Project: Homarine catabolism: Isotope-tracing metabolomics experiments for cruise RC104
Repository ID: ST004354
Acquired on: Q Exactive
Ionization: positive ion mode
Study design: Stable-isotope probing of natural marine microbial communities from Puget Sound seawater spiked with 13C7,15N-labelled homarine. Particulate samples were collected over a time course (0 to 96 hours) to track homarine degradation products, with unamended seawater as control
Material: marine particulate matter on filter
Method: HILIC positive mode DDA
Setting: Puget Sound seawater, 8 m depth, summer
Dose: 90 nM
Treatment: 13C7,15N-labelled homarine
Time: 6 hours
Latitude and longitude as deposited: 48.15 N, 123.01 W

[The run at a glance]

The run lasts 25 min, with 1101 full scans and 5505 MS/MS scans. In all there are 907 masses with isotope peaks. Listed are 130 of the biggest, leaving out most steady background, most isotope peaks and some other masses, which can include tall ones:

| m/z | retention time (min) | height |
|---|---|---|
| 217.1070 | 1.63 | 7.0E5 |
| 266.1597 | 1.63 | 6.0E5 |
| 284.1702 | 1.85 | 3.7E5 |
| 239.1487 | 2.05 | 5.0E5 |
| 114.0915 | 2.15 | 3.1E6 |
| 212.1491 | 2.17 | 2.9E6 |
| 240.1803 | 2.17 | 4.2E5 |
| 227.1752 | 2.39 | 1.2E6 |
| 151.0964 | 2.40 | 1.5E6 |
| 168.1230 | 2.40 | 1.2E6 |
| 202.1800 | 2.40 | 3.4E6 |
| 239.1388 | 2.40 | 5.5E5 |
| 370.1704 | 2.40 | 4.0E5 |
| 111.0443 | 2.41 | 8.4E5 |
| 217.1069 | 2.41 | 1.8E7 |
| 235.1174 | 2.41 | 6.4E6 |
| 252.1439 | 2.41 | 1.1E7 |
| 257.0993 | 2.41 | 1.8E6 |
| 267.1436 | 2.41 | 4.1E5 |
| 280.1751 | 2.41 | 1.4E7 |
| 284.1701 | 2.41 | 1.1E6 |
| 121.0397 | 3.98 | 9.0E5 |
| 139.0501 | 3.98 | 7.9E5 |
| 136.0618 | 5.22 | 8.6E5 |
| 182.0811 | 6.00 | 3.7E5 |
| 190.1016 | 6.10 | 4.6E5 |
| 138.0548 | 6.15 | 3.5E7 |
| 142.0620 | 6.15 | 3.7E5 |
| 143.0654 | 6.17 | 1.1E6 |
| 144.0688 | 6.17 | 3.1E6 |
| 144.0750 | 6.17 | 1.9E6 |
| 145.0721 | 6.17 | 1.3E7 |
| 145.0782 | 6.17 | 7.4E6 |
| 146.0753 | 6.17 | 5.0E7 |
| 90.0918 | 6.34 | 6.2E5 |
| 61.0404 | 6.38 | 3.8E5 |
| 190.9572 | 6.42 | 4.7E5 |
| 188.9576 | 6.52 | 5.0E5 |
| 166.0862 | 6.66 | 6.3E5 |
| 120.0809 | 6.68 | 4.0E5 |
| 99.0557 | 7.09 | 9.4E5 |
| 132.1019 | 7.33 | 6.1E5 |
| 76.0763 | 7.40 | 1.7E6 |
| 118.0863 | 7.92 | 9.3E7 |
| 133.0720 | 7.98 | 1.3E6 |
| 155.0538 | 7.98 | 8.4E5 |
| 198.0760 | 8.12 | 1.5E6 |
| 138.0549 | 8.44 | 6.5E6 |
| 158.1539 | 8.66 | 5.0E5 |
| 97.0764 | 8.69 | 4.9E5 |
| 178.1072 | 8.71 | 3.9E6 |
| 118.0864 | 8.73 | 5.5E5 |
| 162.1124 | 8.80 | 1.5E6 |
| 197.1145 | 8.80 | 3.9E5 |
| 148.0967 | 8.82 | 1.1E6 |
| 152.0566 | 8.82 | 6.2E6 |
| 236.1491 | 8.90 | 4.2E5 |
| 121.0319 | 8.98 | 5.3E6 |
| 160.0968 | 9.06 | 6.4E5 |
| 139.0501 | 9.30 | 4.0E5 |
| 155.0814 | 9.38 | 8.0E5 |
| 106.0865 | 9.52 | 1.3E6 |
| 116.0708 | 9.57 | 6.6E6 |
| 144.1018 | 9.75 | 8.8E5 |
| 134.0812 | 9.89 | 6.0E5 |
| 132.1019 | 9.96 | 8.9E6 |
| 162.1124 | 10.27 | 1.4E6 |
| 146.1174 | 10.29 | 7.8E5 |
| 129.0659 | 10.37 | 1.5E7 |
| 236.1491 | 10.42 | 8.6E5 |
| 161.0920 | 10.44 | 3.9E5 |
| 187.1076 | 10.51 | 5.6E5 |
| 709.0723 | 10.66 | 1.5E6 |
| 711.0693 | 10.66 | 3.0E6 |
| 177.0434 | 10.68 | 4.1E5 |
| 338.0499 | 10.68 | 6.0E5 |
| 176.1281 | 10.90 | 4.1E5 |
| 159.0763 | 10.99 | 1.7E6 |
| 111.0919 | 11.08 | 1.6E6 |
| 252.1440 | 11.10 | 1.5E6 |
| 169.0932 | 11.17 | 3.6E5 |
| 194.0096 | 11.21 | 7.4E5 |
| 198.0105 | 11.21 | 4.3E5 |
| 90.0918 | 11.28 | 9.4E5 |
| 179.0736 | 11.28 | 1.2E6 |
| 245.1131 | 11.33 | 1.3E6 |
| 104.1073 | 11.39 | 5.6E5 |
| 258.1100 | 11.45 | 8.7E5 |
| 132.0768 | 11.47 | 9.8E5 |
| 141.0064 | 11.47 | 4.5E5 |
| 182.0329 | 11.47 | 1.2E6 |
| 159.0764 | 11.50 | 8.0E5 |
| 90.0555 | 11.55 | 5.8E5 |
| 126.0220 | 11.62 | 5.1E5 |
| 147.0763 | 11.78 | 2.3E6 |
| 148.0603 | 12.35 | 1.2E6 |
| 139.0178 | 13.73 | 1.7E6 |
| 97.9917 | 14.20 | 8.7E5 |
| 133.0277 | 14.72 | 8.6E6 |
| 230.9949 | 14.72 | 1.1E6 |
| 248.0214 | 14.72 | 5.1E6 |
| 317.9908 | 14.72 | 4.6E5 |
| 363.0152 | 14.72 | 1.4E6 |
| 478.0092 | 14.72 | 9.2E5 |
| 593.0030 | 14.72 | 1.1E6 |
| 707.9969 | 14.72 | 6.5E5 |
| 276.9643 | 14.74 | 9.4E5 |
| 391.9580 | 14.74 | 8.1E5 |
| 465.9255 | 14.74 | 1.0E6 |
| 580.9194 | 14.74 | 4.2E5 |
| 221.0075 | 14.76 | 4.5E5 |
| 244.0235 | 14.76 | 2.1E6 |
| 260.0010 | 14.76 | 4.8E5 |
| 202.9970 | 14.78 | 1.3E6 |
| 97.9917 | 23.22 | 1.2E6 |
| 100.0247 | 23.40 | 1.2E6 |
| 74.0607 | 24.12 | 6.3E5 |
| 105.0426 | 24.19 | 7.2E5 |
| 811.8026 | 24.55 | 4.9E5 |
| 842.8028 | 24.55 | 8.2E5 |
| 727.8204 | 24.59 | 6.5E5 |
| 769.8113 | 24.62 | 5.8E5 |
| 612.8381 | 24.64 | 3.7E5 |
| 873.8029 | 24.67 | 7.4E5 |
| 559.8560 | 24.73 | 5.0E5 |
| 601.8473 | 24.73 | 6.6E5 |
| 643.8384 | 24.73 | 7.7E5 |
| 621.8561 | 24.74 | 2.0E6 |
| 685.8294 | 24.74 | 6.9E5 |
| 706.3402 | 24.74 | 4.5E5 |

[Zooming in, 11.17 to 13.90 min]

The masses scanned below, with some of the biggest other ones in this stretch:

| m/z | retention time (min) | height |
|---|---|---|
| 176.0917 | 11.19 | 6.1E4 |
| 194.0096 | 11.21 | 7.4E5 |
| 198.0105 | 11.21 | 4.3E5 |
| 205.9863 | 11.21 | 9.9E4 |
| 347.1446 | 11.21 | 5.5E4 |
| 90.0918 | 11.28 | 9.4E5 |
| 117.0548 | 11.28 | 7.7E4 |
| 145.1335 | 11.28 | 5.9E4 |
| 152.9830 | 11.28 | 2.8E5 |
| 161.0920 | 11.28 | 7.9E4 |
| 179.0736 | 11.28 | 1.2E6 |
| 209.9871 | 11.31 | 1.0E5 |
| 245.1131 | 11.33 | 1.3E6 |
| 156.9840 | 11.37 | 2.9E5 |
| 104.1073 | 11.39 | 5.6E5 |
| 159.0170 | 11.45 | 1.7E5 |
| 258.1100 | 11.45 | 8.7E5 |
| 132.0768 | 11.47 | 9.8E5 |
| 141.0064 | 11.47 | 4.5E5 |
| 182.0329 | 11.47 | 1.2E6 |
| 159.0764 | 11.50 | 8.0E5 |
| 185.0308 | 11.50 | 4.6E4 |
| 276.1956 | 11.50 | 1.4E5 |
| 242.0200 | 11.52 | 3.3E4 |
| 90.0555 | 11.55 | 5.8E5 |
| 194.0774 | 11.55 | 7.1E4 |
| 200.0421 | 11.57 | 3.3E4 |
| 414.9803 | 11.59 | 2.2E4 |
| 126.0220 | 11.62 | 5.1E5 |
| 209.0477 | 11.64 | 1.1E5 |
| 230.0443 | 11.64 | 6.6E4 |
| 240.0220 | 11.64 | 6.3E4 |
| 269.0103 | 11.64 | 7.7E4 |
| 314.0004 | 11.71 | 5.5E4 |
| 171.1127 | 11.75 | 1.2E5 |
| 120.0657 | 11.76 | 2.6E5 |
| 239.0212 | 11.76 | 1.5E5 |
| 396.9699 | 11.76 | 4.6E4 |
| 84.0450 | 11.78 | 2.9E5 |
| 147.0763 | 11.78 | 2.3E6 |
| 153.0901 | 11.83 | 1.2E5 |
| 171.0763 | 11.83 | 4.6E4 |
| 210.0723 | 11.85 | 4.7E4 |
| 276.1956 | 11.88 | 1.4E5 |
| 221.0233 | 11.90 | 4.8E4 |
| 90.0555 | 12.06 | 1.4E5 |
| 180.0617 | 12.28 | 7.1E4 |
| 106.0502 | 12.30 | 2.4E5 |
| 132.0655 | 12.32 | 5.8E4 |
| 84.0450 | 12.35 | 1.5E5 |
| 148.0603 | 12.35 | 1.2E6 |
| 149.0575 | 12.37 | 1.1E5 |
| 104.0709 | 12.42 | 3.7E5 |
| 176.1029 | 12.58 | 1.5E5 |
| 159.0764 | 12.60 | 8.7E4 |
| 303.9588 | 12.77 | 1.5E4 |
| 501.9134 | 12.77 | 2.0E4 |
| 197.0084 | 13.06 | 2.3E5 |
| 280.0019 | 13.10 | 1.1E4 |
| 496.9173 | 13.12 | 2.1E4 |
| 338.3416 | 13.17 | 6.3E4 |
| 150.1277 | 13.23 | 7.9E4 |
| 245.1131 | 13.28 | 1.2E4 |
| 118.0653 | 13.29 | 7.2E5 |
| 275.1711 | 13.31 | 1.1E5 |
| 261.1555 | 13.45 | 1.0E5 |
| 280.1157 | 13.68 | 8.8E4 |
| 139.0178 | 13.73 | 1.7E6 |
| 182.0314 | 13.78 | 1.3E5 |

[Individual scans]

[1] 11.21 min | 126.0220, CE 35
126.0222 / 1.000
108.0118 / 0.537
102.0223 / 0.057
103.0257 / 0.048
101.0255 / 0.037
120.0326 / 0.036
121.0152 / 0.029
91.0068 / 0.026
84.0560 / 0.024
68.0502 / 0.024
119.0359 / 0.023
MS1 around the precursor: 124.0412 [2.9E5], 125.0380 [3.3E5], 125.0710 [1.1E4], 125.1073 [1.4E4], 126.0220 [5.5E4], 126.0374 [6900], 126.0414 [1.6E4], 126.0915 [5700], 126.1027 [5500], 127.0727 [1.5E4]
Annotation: Best structure, with high confidence: Taurine, NCCS(=O)(=O)O (C2H7NO3S, [M+H]+). Estimated probability 0.97. Likely class: Organic sulfonic acids and derivatives.
Annotated peaks:
108.0118 C2H6NO2S+
126.0222 C2H8NO3S+ precursor
Possible structures for C2H7NO3S [M+H]+ (probability):
Taurine, NCCS(=O)(=O)O (0.97)
not listed (0.03)

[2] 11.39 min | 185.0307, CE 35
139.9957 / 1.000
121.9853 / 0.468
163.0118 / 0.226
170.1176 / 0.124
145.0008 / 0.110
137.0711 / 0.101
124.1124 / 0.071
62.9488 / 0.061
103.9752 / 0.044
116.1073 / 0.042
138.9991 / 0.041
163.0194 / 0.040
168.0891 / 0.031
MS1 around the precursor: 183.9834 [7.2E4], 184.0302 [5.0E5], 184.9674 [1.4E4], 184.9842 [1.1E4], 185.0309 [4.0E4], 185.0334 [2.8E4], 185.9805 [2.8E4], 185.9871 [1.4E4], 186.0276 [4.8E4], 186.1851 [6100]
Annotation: Formula: undetermined. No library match. The spectrum may be mixed.

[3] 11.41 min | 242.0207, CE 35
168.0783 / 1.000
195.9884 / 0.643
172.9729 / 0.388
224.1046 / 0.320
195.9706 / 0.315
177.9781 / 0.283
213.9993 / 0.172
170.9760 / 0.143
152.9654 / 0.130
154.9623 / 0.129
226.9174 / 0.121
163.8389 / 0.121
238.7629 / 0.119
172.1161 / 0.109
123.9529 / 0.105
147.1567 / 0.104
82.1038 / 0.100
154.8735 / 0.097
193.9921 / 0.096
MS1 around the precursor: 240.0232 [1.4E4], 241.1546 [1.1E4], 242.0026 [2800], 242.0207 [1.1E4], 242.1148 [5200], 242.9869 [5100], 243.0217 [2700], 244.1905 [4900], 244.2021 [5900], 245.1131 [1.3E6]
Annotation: Reads as inorganic or metal-containing ion. Estimated probability 0.65.

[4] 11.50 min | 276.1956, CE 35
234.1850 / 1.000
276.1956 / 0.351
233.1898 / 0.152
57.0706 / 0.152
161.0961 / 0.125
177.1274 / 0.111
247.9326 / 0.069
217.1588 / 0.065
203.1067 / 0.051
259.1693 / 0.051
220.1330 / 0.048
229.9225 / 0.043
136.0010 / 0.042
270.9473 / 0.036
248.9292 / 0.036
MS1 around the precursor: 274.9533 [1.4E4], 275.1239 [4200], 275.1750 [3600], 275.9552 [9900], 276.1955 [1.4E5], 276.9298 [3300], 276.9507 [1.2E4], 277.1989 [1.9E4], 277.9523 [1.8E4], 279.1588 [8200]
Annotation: The ion is C17H26NO2+. Estimated probability 0.93.
Annotated peaks:
57.0706 C4H9+
161.0961 C11H13O+
177.1274 C12H17O+
203.1067 C13H15O2+
217.1588 C15H21O+
220.1330 C13H18NO2+
233.1898 C16H25O+
234.1850 C15H24NO+
259.1693 C17H23O2+
276.1956 C17H26NO2+ precursor
Possible structures for C17H25NO2 [M+H]+ (probability):
CC(C)(C)c1cc(C2CC(=O)N2)cc(C(C)(C)C)c1O (in silico) (0.10)
3-(3,5-ditert-butyl-2-hydroxyphenyl)prop-2-enamide, CC(C)(C)c1cc(C=CC(N)=O)c(O)c(C(C)(C)C)c1 (0.03)
not listed (0.87)

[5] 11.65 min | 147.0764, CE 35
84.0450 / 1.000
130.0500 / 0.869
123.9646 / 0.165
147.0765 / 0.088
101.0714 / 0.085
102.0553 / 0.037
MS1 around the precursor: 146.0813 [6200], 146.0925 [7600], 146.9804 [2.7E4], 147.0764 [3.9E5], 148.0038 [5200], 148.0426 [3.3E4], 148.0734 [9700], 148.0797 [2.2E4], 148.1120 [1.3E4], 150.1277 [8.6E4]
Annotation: Putatively Glutamine (C5H10N2O3, [M+H]+): N=C(O)CCC(N)C(=O)O. (Organic acids and derivatives > Carboxylic acids and derivatives).
Annotated peaks:
84.0450 C4H6NO+
101.0714 C4H9N2O+
102.0553 C4H8NO2+
130.0500 C5H8NO3+
147.0765 C5H11N2O3+ precursor

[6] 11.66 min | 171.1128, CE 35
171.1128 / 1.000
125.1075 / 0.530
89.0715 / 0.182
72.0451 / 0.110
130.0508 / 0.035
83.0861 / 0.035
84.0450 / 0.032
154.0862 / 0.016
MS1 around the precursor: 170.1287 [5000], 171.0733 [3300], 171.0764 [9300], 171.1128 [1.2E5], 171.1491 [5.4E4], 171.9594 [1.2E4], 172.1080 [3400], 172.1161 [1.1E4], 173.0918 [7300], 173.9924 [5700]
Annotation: Likely formula C8H14N2O2 ([M+H]+, ion C8H15N2O2+). Estimated probability 0.84. Likely class: Carboxylic acids and derivatives.
Annotated peaks:
72.0451 C3H6NO+
83.0861 C6H11+
84.0450 C4H6NO+
89.0715 C3H9N2O+
125.1075 C7H13N2+
171.1128 C8H15N2O2+ precursor

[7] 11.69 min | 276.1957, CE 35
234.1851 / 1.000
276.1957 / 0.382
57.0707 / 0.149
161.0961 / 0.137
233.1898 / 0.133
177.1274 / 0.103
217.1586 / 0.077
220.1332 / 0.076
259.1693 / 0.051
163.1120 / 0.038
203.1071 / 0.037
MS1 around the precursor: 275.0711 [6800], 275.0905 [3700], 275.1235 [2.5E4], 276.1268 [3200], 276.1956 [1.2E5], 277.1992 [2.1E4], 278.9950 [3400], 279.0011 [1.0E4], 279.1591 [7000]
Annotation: The ion is C17H26NO2+. Estimated probability 0.93.
Annotated peaks:
57.0707 C4H9+
161.0961 C11H13O+
177.1274 C12H17O+
217.1586 C15H21O+
220.1332 C13H18NO2+
233.1898 C16H25O+
234.1851 C15H24NO+
259.1693 C17H23O2+
276.1957 C17H26NO2+ precursor
Possible structures for C17H25NO2 [M+H]+ (probability):
CC(C)(C)c1cc(C2CC(=O)N2)cc(C(C)(C)C)c1O (in silico) (0.10)
3-(3,5-ditert-butyl-2-hydroxyphenyl)prop-2-enamide, CC(C)(C)c1cc(C=CC(N)=O)c(O)c(C(C)(C)C)c1 (0.03)
not listed (0.87)

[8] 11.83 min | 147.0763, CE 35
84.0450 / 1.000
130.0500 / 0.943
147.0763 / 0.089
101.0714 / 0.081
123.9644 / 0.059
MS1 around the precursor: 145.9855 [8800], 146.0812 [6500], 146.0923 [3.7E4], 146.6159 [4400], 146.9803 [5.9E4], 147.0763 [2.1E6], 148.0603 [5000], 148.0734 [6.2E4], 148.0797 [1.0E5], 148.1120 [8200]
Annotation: Level 2: Glutamine | C5H10N2O3 | [M+H]+ | N=C(O)CCC(N)C(=O)O A positional isomer or stereoisomer could give the same spectrum. Belongs to Organic acids and derivatives > Carboxylic acids and derivatives.
Annotated peaks:
84.0450 C4H6NO+
101.0714 C4H9N2O+
130.0500 C5H8NO3+
147.0763 C5H11N2O3+ precursor

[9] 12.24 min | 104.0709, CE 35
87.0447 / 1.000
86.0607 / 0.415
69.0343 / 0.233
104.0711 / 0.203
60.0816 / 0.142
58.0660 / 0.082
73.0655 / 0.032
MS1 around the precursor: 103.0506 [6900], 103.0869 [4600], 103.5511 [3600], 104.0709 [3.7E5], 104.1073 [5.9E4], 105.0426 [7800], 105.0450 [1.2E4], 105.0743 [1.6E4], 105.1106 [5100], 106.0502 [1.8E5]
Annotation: Neutral formula C4H9NO2 ([M+H]+); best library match gamma-Aminobutyric acid, SMILES NCCCC(=O)O. The spectrum does not separate it from 3-aminoisobutanoic acid (CC(CN)C(=O)O). Belongs to Organic acids and derivatives > Carboxylic acids and derivatives.
Annotated peaks:
60.0816 C3H10N+
69.0343 C4H5O+
86.0607 C4H8NO+
87.0447 C4H7O2+
104.0711 C4H10NO2+ precursor

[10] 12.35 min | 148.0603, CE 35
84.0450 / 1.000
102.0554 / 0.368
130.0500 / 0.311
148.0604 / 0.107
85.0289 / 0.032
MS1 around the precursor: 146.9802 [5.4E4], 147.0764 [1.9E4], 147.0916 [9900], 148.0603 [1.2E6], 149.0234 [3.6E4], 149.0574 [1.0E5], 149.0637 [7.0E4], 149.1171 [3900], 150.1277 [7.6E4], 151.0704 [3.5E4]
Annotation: glutamic acid, C5H9NO4, [M+H]+, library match (level 2). SMILES NC(CCC(=O)O)C(=O)O. Belongs to Organic acids and derivatives > Carboxylic acids and derivatives.
Annotated peaks:
84.0450 C4H6NO+
85.0289 C4H5O2+
102.0554 C4H8NO2+
130.0500 C5H8NO3+
148.0604 C5H10NO4+ precursor

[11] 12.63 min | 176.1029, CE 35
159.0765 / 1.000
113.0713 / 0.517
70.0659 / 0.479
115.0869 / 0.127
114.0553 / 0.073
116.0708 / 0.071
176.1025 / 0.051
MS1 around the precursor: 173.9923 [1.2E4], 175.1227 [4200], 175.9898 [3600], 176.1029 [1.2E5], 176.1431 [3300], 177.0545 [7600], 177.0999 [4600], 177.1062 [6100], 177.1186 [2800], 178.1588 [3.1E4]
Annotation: Putatively Citrulline (C6H13N3O3, [M+H]+): NC(=O)NCCCC(N)C(=O)O. Belongs to Carboxylic acids and derivatives.
Annotated peaks:
70.0659 C4H8N+
113.0713 C5H9N2O+
114.0553 C5H8NO2+
115.0869 C5H11N2O+
116.0708 C5H10NO2+
159.0765 C6H11N2O3+
176.1025 C6H14N3O3+ precursor

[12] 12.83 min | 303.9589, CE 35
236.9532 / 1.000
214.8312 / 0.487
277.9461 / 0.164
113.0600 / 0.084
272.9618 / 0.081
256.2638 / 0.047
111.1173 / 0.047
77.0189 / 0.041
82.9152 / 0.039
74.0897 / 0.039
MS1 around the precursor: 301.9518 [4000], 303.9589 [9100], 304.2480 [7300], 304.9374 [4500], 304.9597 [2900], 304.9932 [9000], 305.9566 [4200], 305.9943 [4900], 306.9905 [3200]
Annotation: Reads as inorganic or metal-containing ion. Estimated probability 0.80.

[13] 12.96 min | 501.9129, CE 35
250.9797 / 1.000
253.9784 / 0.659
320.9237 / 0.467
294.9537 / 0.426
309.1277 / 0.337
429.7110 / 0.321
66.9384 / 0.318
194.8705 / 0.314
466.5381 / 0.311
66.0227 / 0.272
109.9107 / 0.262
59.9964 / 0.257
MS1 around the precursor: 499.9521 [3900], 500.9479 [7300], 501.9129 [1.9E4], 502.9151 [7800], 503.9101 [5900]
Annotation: Reads as inorganic or metal-containing ion. Estimated probability 0.65.

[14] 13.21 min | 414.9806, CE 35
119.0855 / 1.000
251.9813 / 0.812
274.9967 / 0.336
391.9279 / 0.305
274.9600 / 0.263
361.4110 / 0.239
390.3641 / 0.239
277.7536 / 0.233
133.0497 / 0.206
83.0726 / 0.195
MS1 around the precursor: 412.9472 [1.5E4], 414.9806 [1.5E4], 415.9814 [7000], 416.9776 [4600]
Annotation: Small ions: 133.0497 C5H9O4+, 119.0855 C9H11+. Formula: undetermined. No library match.

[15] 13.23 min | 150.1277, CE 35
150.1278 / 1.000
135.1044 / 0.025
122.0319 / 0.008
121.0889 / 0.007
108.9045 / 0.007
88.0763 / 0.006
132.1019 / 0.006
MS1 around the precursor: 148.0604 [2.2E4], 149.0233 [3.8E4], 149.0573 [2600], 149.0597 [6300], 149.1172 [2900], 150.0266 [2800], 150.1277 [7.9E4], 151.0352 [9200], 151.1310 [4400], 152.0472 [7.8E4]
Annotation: The ion is C10H16N+. This scan alone may not settle the call. Estimated probability 0.97.
Annotated peaks:
121.0889 C8H11N+•
135.1044 C9H13N+•
150.1278 C10H16N+ precursor

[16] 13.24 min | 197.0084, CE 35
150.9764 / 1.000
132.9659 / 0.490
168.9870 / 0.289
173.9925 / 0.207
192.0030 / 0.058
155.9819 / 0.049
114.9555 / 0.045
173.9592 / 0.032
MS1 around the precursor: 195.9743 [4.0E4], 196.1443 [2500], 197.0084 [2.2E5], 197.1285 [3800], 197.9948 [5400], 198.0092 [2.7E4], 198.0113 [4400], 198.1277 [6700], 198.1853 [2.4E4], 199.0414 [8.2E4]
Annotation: Reads as inorganic or metal-containing ion. Estimated probability 0.80.

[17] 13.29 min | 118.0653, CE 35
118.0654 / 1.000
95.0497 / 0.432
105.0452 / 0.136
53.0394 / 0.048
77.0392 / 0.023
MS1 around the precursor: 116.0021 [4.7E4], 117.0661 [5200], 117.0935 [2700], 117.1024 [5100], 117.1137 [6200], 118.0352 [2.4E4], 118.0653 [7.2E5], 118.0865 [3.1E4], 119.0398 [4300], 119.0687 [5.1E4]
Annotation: Tentative composition C8H8N+.

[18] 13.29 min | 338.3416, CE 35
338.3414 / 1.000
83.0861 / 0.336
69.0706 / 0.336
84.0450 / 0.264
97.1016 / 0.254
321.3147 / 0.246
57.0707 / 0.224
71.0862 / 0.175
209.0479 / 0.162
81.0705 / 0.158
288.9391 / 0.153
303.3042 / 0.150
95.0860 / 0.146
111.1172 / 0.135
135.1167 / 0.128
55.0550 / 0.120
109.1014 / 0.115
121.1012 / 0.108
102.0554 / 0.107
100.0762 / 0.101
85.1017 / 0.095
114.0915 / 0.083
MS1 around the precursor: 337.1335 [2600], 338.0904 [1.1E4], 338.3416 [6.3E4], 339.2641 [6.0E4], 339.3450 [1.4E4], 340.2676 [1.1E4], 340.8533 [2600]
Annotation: The ion is C22H44NO+. Estimated probability 1.00. Likely class: Fatty Acyls.
Annotated peaks:
55.0550 C4H7+
57.0707 C4H9+
69.0706 C5H9+
71.0862 C5H11+
81.0705 C6H9+
83.0861 C6H11+
84.0450 C4H6NO+
85.1017 C6H13+
95.0860 C7H11+
97.1016 C7H13+
100.0762 C5H10NO+
109.1014 C8H13+
111.1172 C8H15+
114.0915 C6H12NO+
121.1012 C9H13+
135.1167 C10H15+
338.3414 C22H44NO+ precursor

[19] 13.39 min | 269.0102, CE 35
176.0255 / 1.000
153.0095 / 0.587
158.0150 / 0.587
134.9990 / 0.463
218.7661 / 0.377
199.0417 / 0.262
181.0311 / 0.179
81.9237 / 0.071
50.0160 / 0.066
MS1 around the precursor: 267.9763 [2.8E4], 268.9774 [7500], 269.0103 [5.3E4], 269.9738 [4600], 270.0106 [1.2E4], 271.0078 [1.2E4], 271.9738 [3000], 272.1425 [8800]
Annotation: Reads as metal adduct ion. Estimated probability 0.51.

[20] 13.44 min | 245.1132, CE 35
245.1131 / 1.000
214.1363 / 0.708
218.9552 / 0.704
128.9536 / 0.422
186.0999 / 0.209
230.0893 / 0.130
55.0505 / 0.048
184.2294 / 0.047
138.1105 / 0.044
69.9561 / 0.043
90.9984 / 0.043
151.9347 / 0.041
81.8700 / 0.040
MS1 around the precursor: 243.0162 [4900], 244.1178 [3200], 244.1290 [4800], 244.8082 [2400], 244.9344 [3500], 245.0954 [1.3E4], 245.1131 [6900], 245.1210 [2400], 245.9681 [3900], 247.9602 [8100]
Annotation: The ion is C10H17N2O5+. This scan alone may not settle the call. Some main peaks are unassigned, so the spectrum may be mixed. The spectrum may be mixed.

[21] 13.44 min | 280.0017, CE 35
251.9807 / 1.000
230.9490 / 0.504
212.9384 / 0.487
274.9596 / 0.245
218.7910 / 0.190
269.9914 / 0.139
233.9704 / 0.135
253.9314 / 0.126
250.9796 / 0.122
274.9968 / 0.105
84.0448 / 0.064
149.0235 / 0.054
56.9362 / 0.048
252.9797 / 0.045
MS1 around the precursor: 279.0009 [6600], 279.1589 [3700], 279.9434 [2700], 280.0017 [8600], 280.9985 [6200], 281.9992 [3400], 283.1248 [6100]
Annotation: Reads as inorganic or metal-containing ion. Estimated probability 0.65.

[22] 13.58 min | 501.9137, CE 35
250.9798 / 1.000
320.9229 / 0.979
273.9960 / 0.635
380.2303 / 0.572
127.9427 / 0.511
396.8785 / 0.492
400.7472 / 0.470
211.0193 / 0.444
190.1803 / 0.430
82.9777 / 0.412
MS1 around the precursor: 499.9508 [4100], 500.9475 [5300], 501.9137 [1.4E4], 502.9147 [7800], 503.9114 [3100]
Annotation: Reads as inorganic or metal-containing ion. Estimated probability 0.65.

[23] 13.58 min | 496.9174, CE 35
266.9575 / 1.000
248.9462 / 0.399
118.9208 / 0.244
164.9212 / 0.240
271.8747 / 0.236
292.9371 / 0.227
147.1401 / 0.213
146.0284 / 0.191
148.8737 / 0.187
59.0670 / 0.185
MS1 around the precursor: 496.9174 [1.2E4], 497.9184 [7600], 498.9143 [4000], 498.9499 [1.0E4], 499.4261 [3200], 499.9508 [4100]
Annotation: Reads as inorganic or metal-containing ion. Estimated probability 0.65.

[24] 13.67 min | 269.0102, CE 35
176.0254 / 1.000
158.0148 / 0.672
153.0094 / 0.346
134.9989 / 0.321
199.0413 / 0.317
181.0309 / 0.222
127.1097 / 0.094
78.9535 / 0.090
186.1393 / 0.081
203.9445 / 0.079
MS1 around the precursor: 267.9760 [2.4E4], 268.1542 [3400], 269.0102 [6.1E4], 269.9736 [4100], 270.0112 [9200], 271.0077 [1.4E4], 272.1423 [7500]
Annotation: Reads as metal adduct ion. Estimated probability 0.51.

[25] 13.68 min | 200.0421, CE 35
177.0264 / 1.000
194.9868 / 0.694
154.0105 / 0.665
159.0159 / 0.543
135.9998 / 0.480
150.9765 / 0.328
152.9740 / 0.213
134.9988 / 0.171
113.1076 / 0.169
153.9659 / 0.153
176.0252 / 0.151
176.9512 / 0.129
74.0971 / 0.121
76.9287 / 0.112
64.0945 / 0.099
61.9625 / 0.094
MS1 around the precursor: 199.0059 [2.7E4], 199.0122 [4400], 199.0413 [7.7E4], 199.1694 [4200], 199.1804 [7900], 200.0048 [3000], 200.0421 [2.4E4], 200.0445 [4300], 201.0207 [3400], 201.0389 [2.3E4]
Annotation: Formula: undetermined. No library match.

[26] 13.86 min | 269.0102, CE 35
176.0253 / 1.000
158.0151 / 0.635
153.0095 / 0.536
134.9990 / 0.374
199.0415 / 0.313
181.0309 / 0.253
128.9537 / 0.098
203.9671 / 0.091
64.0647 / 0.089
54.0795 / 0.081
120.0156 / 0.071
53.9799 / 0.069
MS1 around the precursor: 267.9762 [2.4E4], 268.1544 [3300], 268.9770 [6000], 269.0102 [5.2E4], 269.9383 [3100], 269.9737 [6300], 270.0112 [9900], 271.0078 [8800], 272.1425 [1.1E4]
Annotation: Reads as metal adduct ion. Estimated probability 0.51.

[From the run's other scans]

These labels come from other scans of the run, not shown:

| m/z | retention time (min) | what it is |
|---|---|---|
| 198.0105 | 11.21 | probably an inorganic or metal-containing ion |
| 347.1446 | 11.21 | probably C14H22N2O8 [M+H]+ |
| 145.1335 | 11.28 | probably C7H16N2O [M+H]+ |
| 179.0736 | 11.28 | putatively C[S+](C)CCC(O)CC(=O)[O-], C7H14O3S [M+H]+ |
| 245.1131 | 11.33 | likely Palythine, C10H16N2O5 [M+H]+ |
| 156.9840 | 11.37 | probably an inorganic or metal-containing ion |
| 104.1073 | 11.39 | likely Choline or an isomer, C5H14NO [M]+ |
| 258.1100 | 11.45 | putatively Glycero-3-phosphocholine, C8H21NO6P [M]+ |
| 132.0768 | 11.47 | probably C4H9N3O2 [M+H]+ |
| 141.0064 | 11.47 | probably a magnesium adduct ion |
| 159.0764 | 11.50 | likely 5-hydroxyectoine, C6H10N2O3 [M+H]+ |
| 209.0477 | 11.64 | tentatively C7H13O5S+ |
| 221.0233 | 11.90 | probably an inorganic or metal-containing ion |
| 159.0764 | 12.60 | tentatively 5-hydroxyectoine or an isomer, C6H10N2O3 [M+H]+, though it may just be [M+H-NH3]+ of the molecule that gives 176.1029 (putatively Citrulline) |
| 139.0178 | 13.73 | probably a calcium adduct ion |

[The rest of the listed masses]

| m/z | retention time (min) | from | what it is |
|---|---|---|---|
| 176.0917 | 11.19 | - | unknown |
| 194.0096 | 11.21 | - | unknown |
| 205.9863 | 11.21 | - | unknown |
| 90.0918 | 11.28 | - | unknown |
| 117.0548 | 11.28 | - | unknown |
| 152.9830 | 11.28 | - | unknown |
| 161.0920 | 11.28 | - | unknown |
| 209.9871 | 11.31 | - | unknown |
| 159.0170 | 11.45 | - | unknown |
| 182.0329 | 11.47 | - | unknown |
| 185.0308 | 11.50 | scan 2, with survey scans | probably an isotope peak of 182.0329 |
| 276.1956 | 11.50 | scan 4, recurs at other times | C17H26NO2+ (perhaps background, or a peak's tail) |
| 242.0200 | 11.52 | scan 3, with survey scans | probably an isotope peak of 239.0212 |
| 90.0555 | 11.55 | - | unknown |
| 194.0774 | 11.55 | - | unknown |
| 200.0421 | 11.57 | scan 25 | unknown |
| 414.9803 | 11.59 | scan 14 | unknown |
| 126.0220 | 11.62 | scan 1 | Taurine, C2H7NO3S [M+H]+ |
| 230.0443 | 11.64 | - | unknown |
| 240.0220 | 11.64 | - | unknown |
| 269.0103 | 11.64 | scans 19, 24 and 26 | probably a metal adduct ion |
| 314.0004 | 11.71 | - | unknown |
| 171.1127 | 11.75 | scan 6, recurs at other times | probably C8H14N2O2 [M+H]+ (perhaps background, or a peak's tail) |
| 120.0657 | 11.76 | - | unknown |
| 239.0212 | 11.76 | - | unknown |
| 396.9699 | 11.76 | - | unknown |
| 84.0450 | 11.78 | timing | probably an in-source fragment of the molecule that gives 147.0763 (putatively Glutamine) |
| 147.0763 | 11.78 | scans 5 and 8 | putatively Glutamine, C5H10N2O3 [M+H]+ |
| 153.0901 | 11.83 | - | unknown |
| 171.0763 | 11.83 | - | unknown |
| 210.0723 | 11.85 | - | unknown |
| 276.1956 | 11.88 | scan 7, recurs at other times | C17H26NO2+ (perhaps background, or a peak's tail) |
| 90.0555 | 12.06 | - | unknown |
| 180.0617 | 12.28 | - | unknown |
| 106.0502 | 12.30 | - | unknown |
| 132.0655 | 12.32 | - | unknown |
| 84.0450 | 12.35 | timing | probably an in-source fragment of the molecule that gives 148.0603 (putatively glutamic acid) |
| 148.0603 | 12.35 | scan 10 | putatively glutamic acid, C5H9NO4 [M+H]+ |
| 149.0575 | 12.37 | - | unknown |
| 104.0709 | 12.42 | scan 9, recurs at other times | putatively gamma-Aminobutyric acid or an isomer, C4H9NO2 [M+H]+ (perhaps background, or a peak's tail) |
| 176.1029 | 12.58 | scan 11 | putatively Citrulline, C6H13N3O3 [M+H]+ |
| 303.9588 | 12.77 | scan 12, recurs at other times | probably an inorganic or metal-containing ion (perhaps background, or a peak's tail) |
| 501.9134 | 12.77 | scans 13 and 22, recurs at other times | probably an inorganic or metal-containing ion (perhaps background, or a peak's tail) |
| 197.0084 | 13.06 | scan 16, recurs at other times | probably an inorganic or metal-containing ion (perhaps background, or a peak's tail) |
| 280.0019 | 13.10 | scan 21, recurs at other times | probably an inorganic or metal-containing ion (perhaps background, or a peak's tail) |
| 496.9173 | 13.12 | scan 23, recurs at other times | probably an inorganic or metal-containing ion (perhaps background, or a peak's tail) |
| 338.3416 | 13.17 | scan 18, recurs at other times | C22H44NO+ (perhaps background, or a peak's tail) |
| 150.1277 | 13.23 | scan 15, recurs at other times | probably C10H16N+ (perhaps background, or a peak's tail) |
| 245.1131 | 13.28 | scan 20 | probably C10H17N2O5+ (the spectrum may be mixed) |
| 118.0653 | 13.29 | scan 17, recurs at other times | tentatively C8H8N+ (perhaps background, or a peak's tail) |
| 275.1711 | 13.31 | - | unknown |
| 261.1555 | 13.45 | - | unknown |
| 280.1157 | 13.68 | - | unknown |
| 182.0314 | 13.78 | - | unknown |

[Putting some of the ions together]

- At 11.78 min, 2 masses probably come from one molecule, putatively Glutamine (C5H10N2O3): 147.0763 [M+H]+ and 84.0450 fragment.
- At 12.35 min, 2 masses probably come from one molecule, putatively glutamic acid (C5H9NO4): 148.0603 [M+H]+ and 84.0450 fragment.